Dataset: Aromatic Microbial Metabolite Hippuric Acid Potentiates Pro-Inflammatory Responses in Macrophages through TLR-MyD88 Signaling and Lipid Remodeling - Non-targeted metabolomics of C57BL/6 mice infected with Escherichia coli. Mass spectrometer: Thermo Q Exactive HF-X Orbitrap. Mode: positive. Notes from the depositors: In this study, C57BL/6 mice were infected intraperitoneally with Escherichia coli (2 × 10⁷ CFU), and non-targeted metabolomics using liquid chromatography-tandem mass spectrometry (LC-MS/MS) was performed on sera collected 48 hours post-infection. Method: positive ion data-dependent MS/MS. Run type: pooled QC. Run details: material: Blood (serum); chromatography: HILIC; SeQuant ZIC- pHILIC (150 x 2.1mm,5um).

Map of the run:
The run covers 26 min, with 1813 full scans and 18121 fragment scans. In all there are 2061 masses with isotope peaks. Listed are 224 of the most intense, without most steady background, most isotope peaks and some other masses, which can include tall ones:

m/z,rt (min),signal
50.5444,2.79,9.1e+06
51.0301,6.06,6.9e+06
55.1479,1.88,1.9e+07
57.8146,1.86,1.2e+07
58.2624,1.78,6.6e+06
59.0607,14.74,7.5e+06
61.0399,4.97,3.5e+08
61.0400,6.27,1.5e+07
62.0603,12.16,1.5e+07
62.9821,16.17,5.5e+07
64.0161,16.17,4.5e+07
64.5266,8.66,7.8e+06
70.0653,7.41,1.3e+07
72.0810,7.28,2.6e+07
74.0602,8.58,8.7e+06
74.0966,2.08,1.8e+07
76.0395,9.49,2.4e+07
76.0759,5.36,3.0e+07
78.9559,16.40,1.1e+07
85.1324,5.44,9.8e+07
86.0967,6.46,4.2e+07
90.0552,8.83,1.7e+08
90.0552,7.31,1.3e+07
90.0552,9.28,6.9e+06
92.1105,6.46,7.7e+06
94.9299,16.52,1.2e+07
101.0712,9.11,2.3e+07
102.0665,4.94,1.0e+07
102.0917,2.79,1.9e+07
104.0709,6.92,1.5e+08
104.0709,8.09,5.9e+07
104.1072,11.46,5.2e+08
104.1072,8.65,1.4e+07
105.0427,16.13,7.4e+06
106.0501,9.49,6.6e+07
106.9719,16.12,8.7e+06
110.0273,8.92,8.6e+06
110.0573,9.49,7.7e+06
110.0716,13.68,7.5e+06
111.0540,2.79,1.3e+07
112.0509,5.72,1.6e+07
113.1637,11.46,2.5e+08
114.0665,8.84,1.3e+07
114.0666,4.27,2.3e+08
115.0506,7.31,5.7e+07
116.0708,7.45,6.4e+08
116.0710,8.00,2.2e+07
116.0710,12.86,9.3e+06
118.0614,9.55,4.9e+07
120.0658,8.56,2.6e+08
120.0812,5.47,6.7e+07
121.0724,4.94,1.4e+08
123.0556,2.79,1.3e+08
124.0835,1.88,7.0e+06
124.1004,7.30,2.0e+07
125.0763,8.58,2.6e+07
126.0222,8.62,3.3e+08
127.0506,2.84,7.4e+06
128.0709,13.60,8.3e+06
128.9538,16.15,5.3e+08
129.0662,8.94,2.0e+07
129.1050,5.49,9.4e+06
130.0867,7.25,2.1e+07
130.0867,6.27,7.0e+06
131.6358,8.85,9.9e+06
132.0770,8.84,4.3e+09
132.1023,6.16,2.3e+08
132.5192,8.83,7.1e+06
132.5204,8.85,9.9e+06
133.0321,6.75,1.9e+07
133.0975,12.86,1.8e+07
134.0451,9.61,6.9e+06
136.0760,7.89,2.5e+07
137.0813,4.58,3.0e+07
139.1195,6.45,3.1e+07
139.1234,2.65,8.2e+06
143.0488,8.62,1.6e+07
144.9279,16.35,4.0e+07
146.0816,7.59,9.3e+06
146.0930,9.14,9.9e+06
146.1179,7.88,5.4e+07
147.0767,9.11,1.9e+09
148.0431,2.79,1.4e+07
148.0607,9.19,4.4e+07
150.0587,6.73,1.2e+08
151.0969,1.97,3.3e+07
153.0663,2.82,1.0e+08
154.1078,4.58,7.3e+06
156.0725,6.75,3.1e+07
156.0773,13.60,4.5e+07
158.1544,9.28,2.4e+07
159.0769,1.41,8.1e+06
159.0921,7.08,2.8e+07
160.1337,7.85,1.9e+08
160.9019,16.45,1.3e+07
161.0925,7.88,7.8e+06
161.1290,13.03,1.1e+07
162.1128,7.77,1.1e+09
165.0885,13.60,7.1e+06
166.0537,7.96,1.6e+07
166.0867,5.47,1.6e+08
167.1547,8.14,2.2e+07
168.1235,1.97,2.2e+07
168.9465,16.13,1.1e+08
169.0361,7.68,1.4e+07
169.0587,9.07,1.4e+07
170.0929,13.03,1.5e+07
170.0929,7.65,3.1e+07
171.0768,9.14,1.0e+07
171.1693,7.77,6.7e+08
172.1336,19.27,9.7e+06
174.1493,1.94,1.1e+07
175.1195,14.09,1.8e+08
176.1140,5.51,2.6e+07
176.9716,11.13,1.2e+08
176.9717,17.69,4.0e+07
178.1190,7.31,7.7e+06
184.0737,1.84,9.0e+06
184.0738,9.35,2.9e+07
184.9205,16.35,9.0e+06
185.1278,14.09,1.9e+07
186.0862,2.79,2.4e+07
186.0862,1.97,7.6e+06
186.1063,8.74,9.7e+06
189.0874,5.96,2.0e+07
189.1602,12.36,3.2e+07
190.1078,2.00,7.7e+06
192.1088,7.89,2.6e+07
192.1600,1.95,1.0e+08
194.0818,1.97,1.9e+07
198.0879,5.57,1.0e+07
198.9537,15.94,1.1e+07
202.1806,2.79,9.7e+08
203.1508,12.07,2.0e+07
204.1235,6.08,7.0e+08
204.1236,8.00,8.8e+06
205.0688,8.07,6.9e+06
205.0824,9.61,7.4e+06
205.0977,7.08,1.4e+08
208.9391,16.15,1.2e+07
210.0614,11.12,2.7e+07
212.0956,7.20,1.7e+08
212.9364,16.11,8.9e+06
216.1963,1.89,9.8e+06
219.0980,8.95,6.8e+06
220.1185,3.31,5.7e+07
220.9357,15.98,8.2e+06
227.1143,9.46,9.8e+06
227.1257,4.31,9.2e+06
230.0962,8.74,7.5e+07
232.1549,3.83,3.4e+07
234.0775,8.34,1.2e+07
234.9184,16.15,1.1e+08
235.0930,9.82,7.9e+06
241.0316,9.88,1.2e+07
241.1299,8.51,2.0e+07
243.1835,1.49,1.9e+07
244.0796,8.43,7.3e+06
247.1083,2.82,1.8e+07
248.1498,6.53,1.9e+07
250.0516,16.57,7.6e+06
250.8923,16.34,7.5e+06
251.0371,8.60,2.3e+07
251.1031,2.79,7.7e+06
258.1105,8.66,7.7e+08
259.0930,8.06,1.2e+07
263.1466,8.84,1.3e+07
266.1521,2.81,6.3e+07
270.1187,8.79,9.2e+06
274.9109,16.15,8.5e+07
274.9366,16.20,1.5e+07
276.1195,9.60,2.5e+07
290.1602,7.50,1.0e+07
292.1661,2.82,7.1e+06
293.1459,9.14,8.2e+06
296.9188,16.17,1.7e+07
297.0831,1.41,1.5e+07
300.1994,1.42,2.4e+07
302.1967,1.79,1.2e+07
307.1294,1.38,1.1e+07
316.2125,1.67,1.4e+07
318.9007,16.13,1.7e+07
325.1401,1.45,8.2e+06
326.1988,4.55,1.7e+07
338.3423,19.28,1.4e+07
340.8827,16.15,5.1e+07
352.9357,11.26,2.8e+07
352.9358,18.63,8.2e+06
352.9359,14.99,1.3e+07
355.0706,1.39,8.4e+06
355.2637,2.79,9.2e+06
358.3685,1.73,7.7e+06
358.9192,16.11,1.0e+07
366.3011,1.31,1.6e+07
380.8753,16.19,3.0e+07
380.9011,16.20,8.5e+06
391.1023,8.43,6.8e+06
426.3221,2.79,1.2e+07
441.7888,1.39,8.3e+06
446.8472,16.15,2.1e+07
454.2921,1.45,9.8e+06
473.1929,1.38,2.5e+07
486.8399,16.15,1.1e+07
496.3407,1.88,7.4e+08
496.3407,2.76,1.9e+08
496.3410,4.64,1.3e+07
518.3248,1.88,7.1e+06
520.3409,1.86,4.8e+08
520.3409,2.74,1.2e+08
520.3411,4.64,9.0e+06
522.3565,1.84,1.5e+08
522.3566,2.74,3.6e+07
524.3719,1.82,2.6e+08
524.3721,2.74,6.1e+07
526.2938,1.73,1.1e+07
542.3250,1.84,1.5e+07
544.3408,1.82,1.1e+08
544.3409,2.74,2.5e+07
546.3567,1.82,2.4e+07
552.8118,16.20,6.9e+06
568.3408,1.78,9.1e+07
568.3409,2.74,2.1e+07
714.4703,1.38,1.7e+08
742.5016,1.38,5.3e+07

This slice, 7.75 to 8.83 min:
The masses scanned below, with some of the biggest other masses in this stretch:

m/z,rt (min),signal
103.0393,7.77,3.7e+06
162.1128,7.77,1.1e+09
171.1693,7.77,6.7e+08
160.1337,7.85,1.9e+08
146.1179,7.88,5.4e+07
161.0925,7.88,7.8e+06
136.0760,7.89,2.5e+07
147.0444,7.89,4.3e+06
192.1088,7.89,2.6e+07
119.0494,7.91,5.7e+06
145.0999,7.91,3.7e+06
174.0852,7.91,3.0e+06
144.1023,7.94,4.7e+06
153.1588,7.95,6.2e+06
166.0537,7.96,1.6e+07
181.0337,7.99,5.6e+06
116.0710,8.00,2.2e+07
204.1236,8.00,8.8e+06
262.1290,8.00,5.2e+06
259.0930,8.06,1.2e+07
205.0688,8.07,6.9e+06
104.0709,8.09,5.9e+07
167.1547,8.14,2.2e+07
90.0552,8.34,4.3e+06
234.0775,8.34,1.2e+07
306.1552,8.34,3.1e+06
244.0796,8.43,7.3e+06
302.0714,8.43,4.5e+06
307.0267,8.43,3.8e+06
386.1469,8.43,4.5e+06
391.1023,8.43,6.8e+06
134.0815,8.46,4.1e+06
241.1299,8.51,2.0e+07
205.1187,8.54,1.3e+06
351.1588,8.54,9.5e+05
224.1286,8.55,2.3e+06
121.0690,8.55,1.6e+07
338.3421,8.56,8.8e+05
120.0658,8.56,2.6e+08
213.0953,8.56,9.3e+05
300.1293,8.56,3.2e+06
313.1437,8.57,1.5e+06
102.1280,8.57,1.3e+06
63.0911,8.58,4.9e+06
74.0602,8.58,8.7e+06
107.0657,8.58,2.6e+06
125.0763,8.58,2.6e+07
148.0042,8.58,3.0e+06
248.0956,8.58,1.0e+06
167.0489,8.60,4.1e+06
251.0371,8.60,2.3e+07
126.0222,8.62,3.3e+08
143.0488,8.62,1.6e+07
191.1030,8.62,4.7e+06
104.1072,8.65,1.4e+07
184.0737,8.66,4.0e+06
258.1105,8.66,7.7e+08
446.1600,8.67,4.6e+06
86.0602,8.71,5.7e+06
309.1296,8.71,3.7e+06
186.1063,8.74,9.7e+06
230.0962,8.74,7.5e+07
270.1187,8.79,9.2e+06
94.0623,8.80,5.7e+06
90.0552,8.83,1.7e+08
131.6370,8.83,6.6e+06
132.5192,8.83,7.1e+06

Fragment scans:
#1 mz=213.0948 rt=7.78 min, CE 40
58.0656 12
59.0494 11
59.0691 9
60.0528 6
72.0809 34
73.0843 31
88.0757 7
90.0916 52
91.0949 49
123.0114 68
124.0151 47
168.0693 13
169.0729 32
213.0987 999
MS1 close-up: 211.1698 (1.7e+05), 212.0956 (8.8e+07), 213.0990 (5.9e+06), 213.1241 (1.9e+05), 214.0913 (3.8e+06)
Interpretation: By mass alone: 90.0916 C4H12NO+, 88.0757 C4H10NO+, 59.0494 C3H7O+, 58.0656 C3H8N+. The spectrum may be mixed.

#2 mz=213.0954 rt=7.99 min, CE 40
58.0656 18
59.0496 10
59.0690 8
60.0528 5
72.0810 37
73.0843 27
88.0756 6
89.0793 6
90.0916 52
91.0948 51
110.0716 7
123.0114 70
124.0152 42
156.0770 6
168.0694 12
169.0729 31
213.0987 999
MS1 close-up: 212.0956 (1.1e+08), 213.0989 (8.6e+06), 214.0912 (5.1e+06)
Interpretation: By mass alone: 90.0916 C4H12NO+, 88.0756 C4H10NO+, 59.0496 C3H7O+, 58.0656 C3H8N+. The spectrum may be mixed.

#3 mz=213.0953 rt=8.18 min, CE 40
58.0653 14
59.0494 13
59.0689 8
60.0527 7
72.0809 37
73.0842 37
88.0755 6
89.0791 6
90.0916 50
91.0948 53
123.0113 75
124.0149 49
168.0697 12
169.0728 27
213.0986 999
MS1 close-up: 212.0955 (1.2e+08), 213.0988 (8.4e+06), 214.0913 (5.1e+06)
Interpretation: By mass alone: 90.0916 C4H12NO+, 88.0755 C4H10NO+, 59.0494 C3H7O+, 58.0653 C3H8N+. The spectrum may be mixed.

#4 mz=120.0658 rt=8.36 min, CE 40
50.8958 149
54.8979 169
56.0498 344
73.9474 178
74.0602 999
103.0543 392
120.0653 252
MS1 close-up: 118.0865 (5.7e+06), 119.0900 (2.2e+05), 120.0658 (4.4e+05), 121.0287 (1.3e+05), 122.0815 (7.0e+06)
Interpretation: Likely formula C4H9NO3 ([M+H]+, ion C4H10NO3+). (p = 0.95). Class: Carboxylic acids and derivatives.
Structure candidates for C4H9NO3 [M+H]+, most likely first:
  threonine, CC(O)C(N)C(=O)O: 0.27
  Homoserine, NC(CCO)C(=O)O: 0.06
  none of these: 0.67

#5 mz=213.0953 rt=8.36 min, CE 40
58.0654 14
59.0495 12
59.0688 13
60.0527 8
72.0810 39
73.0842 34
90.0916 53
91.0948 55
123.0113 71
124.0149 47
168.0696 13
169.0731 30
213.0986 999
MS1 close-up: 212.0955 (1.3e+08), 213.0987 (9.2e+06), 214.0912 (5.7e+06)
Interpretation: By mass alone: 90.0916 C4H12NO+, 59.0495 C3H7O+, 58.0654 C3H8N+. The spectrum may be mixed.

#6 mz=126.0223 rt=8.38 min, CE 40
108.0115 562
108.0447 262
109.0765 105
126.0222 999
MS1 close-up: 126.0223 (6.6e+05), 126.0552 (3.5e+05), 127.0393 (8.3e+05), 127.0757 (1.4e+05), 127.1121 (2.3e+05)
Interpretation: [M+H]+ of C2H7NO3S: Taurine, NCCS(=O)(=O)O. (p = 0.93). Class: Organic sulfonic acids and derivatives.
Structure candidates for C2H7NO3S [M+H]+, most likely first:
  Taurine, NCCS(=O)(=O)O: 0.93
  none of these: 0.07

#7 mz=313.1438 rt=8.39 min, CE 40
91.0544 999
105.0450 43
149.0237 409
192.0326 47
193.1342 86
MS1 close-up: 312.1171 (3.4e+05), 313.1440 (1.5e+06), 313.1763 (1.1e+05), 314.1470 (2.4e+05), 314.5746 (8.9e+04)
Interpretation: [M+H]+ of C19H20O4; probably Benzyl butyl phthalate, CCCCOC(=O)c1ccccc1C(=O)OCc1ccccc1 or a near isomer. (p = 0.85) Class: Benzene and substituted derivatives.

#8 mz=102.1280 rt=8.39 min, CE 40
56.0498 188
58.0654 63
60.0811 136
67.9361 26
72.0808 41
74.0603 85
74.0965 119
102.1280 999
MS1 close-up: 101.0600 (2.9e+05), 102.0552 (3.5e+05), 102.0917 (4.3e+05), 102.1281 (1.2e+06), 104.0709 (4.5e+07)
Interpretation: Precursor loses C2H4 to 74.0965, C3H6 to 60.0811. Ion formula C6H16N+; adduct and structure open. (p = 1.00) Class: Organonitrogen compounds.

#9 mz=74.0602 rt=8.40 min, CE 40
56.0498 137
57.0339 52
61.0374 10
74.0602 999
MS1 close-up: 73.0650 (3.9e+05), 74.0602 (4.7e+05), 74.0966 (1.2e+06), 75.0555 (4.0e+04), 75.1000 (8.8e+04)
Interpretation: Elutes with scan 4, which has this ion among its fragments, so it may be a piece formed before the scan. Going by this scan only: Precursor loses NH3 to 57.0339, H2O to 56.0498. Ion formula C3H8NO+; adduct and structure open. (p = 0.99) The spectrum may be mixed.
Structure candidates for C3H7NO [M+H]+, most likely first:
  2-aminoprop-2-en-1-ol, C=C(N)CO: 0.26
  Propanamide, CCC(N)=O: 0.12
  N-Methylacetamide, CNC(C)=O: 0.11
  none of these: 0.51

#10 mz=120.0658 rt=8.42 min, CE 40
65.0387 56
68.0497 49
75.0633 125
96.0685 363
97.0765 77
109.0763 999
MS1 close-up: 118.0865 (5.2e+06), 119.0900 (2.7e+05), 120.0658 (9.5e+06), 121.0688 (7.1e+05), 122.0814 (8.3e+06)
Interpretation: Best ion formula, uncertain: C4H10NO3+. Much of the strong signal is not assigned to this ion.

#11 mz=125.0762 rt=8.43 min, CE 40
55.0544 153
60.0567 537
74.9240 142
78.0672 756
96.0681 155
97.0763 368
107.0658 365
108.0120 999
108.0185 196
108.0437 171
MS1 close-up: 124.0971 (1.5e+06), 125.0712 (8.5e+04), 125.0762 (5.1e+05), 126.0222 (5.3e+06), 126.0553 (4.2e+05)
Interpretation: Precursor loses H2O to 107.0658.

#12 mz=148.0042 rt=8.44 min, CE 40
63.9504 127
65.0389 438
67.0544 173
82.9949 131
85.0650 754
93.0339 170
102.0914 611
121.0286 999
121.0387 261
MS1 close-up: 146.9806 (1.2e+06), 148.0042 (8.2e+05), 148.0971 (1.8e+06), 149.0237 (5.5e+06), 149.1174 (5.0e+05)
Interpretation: Elutes with scan 6, and together they fit one molecule, C2H7NO3S, as [M+H]+ there and [M+Na]+ here. That would make the ion C2H7NNaO3S+.

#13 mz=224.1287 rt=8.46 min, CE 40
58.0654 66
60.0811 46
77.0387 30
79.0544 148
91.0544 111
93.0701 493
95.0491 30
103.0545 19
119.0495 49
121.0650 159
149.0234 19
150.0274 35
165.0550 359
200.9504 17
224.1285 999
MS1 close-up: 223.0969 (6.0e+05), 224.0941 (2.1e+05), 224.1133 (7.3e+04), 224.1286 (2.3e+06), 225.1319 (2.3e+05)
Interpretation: Ion formula C12H18NO3+; adduct and structure open. (p = 1.00).
Structure candidates for C12H18NO3 [M]+, most likely first:
  tyrosine betaine, C[N+](C)(C)C(Cc1ccc(O)cc1)C(=O)O: 0.10
  C[N+](C)(C)CC(OC(=O)O)c1ccccc1 (in silico): 0.05
  none of these: 0.85

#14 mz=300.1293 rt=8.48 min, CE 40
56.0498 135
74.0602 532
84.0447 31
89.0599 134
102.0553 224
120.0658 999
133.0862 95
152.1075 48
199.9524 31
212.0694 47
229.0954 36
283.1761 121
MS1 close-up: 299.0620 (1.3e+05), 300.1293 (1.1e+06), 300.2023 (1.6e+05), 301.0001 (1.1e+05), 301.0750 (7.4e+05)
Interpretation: Level 4: C10H22NO9+.

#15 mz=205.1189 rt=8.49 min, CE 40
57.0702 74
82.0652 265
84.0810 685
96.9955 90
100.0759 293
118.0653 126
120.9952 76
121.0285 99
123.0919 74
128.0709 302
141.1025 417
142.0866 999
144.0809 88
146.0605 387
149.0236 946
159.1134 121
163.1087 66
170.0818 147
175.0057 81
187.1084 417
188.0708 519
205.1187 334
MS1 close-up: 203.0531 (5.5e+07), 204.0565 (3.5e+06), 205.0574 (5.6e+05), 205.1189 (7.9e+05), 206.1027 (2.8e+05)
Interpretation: Likely formula C8H16N2O4 ([M+H]+, ion C8H17N2O4+). (p = 0.98). Class: Carboxylic acids and derivatives.
Structure candidates for C8H16N2O4 [M+H]+, most likely first:
  N(6)-acetyl-N(6)-hydroxy-lysine, CC(=O)N(O)CCCCC(N)C(=O)O: 0.15
  none of these: 0.85

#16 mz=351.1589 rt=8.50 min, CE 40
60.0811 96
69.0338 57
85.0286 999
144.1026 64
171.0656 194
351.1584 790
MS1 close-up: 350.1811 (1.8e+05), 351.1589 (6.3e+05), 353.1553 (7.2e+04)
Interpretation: Best ion formula, uncertain: C14H27N2O6S+. (p = 0.63).
Structure candidates for C14H26N2O6S [M+H]+, most likely first:
  CC(CC(=O)OC(CC(=O)[O-])C[N+](C)(C)C)SCC(N)C(=O)O (in silico): 0.12
  none of these: 0.88

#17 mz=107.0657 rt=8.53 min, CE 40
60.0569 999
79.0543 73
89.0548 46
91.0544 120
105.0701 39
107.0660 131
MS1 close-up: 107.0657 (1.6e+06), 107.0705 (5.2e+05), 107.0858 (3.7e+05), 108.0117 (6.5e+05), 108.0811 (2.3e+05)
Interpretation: Unassigned.

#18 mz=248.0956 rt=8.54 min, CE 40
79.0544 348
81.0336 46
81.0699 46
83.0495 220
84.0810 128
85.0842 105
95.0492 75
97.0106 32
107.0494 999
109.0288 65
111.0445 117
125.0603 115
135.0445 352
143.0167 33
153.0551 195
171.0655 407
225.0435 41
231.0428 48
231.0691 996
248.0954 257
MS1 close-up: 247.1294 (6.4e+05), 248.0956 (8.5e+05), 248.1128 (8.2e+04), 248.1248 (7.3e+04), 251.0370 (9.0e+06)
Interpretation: Ion formula C10H18NO4S+; adduct and structure open. (p = 0.99)

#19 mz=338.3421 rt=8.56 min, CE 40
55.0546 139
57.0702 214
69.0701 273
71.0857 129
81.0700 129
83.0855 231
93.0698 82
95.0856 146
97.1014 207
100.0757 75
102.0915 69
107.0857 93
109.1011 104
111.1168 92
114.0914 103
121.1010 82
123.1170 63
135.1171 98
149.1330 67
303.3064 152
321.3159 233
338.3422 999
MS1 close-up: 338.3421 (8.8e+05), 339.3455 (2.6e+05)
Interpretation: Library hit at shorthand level: FA 22:1 amide | C22H43NO | [M+H]+. Class: fatty acid amide.

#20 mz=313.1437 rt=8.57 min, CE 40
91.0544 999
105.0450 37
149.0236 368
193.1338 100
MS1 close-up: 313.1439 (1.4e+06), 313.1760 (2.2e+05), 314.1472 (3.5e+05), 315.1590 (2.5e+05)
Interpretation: [M+H]+ of C19H20O4; probably Benzyl butyl phthalate, CCCCOC(=O)c1ccccc1C(=O)OCc1ccccc1 or a near isomer. (p = 0.85) Class: Benzene and substituted derivatives.

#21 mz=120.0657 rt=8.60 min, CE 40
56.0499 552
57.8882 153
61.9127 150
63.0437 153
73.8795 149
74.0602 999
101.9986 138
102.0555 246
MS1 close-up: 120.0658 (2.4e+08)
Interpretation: Ion formula C4H10NO3+; adduct and structure open. (p = 1.00) Class: Carboxylic acids and derivatives.

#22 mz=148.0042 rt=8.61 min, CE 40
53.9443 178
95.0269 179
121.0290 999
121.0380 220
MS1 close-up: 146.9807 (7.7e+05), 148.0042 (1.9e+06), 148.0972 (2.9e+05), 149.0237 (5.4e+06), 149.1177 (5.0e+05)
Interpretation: This mass peaks at the same time as that of scan 6, and the two masses fit one molecule, C2H7NO3S, as [M+H]+ there and [M+Na]+ here. So this ion is probably C2H7NNaO3S+.

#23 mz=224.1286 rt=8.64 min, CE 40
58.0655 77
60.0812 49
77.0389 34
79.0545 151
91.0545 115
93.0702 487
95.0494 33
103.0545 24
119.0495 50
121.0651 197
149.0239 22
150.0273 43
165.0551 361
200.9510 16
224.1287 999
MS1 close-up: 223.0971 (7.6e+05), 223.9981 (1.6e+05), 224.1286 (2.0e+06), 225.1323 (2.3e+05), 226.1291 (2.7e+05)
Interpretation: Ion formula C12H18NO3+; adduct and structure open. (p = 1.00).
Structure candidates for C12H18NO3 [M]+, most likely first:
  tyrosine betaine, C[N+](C)(C)C(Cc1ccc(O)cc1)C(=O)O: 0.10
  C[N+](C)(C)CC(OC(=O)O)c1ccccc1 (in silico): 0.05
  none of these: 0.85

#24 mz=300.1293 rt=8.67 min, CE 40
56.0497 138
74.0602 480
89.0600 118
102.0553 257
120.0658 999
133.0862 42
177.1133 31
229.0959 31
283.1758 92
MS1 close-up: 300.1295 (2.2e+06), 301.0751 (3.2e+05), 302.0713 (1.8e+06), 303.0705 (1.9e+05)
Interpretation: Precursor loses C6H12O6 to 120.0658. By mass alone: 120.0658 C4H10NO3+, 102.0553 C4H8NO2+, 89.0600 C4H9O2+, 74.0602 C3H8NO+, 56.0497 C3H6N+. Tentative formulas, best first: C10H22NO9+ 0.87.

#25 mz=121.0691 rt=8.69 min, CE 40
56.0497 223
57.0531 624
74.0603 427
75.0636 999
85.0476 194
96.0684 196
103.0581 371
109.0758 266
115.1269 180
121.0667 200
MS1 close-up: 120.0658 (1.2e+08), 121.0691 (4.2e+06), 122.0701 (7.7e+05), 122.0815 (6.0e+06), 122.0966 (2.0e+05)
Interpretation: Precursor loses H2O to 103.0581, 2 H2O to 85.0476, CH2O2 to 75.0636, CH2O2 + H2O to 57.0531. Ion formula C4H10NO3+; adduct and structure open. The selected precursor is its M+1 isotope peak.

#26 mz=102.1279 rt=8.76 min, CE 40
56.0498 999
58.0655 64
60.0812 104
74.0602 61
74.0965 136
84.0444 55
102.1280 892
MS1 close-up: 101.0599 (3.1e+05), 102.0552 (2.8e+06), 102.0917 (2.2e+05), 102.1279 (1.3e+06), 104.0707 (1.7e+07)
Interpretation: Likely formula C6H15N ([M+H]+, ion C6H16N+). The spectrum may be mixed.

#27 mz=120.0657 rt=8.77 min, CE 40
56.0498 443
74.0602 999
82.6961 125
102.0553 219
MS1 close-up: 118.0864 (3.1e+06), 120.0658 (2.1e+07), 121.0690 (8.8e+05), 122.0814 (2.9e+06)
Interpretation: Precursor loses H2O to 102.0553, CH2O2 to 74.0602, CH2O2 + H2O to 56.0498. Likely formula C4H9NO3 ([M+H]+, ion C4H10NO3+). (p = 1.00). Class: Carboxylic acids and derivatives.
Structure candidates for C4H9NO3 [M+H]+, most likely first:
  threonine, CC(O)C(N)C(=O)O: 0.16
  none of these: 0.84

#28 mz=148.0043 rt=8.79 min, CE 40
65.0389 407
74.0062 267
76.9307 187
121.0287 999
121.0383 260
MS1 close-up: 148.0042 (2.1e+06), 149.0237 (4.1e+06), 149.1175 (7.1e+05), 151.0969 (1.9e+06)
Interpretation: This mass peaks at the same time as that of scan 6, and the two masses fit one molecule, C2H7NO3S, as [M+H]+ there and [M+Na]+ here. The ion is then C2H7NNaO3S+.

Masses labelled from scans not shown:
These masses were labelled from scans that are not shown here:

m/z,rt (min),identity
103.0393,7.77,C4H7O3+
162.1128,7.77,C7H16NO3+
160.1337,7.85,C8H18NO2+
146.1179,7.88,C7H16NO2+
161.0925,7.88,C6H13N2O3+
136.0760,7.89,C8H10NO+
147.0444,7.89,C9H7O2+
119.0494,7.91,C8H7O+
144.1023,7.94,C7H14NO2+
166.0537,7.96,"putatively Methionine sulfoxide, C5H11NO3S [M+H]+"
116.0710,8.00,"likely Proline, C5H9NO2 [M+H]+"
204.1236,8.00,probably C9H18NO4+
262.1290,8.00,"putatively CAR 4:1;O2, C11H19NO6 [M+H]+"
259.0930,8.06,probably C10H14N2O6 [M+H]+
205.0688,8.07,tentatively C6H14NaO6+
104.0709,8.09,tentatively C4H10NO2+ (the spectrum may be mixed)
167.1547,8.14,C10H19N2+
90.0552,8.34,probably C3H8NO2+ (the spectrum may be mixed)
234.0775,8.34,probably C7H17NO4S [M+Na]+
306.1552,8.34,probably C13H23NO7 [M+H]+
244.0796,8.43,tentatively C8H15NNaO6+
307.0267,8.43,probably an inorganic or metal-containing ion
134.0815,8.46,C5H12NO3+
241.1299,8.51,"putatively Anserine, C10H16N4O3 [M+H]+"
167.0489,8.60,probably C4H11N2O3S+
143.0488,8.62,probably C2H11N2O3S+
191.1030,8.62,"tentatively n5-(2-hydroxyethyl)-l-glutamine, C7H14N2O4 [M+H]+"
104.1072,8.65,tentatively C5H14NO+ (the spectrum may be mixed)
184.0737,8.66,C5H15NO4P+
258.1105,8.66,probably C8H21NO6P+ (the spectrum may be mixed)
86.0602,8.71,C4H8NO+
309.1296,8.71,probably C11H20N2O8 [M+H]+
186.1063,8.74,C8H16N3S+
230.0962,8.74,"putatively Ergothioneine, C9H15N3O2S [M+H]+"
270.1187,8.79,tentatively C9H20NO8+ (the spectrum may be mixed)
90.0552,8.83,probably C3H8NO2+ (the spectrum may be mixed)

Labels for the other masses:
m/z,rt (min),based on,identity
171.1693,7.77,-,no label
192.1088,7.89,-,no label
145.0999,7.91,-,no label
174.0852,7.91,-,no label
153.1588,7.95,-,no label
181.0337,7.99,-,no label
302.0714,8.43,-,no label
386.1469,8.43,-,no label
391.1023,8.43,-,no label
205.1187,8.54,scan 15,probably C8H16N2O4 [M+H]+
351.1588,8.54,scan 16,tentatively C14H27N2O6S+
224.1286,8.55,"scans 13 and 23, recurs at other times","C12H18NO3+ (perhaps background, or a peak's tail)"
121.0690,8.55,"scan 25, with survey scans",probably an isotope peak of 120.0658
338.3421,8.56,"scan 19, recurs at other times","putatively FA 22:1 amide, C22H43NO [M+H]+, usually a lab contaminant (perhaps background, or a peak's tail)"
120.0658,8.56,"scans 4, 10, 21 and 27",probably C4H9NO3 [M+H]+
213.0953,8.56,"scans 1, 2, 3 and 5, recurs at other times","no label (perhaps background, or a peak's tail)"
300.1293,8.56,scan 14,C10H22NO9+
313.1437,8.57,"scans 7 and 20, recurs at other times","likely Benzyl butyl phthalate or an isomer, C19H20O4 [M+H]+, usually a lab contaminant (perhaps background, or a peak's tail)"
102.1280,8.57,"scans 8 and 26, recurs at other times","probably C6H15N [M+H]+ (the spectrum may be mixed) (perhaps background, or a peak's tail)"
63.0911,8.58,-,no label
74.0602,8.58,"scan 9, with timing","C3H8NO+, probably an in-source fragment of the molecule that gives 120.0658 (C4H9NO3)"
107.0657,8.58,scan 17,no label
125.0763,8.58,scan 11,no label
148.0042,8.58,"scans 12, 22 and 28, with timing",probably [M+Na]+ of the molecule that gives 126.0222 (Taurine)
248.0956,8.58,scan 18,C10H18NO4S+
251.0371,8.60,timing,probably [2M+H]+ of the molecule that gives 126.0222 (Taurine)
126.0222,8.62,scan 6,"Taurine, C2H7NO3S [M+H]+"
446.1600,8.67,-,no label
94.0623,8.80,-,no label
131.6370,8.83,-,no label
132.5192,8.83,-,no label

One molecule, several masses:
- At 8.56 min, 2 masses probably come from one molecule, C4H9NO3: 120.0658 [M+H]+ and 74.0602 fragment.
- At 8.62 min, 3 masses probably come from one molecule, Taurine (C2H7NO3S): 126.0222 [M+H]+, 148.0042 [M+Na]+ and 251.0371 [2M+H]+.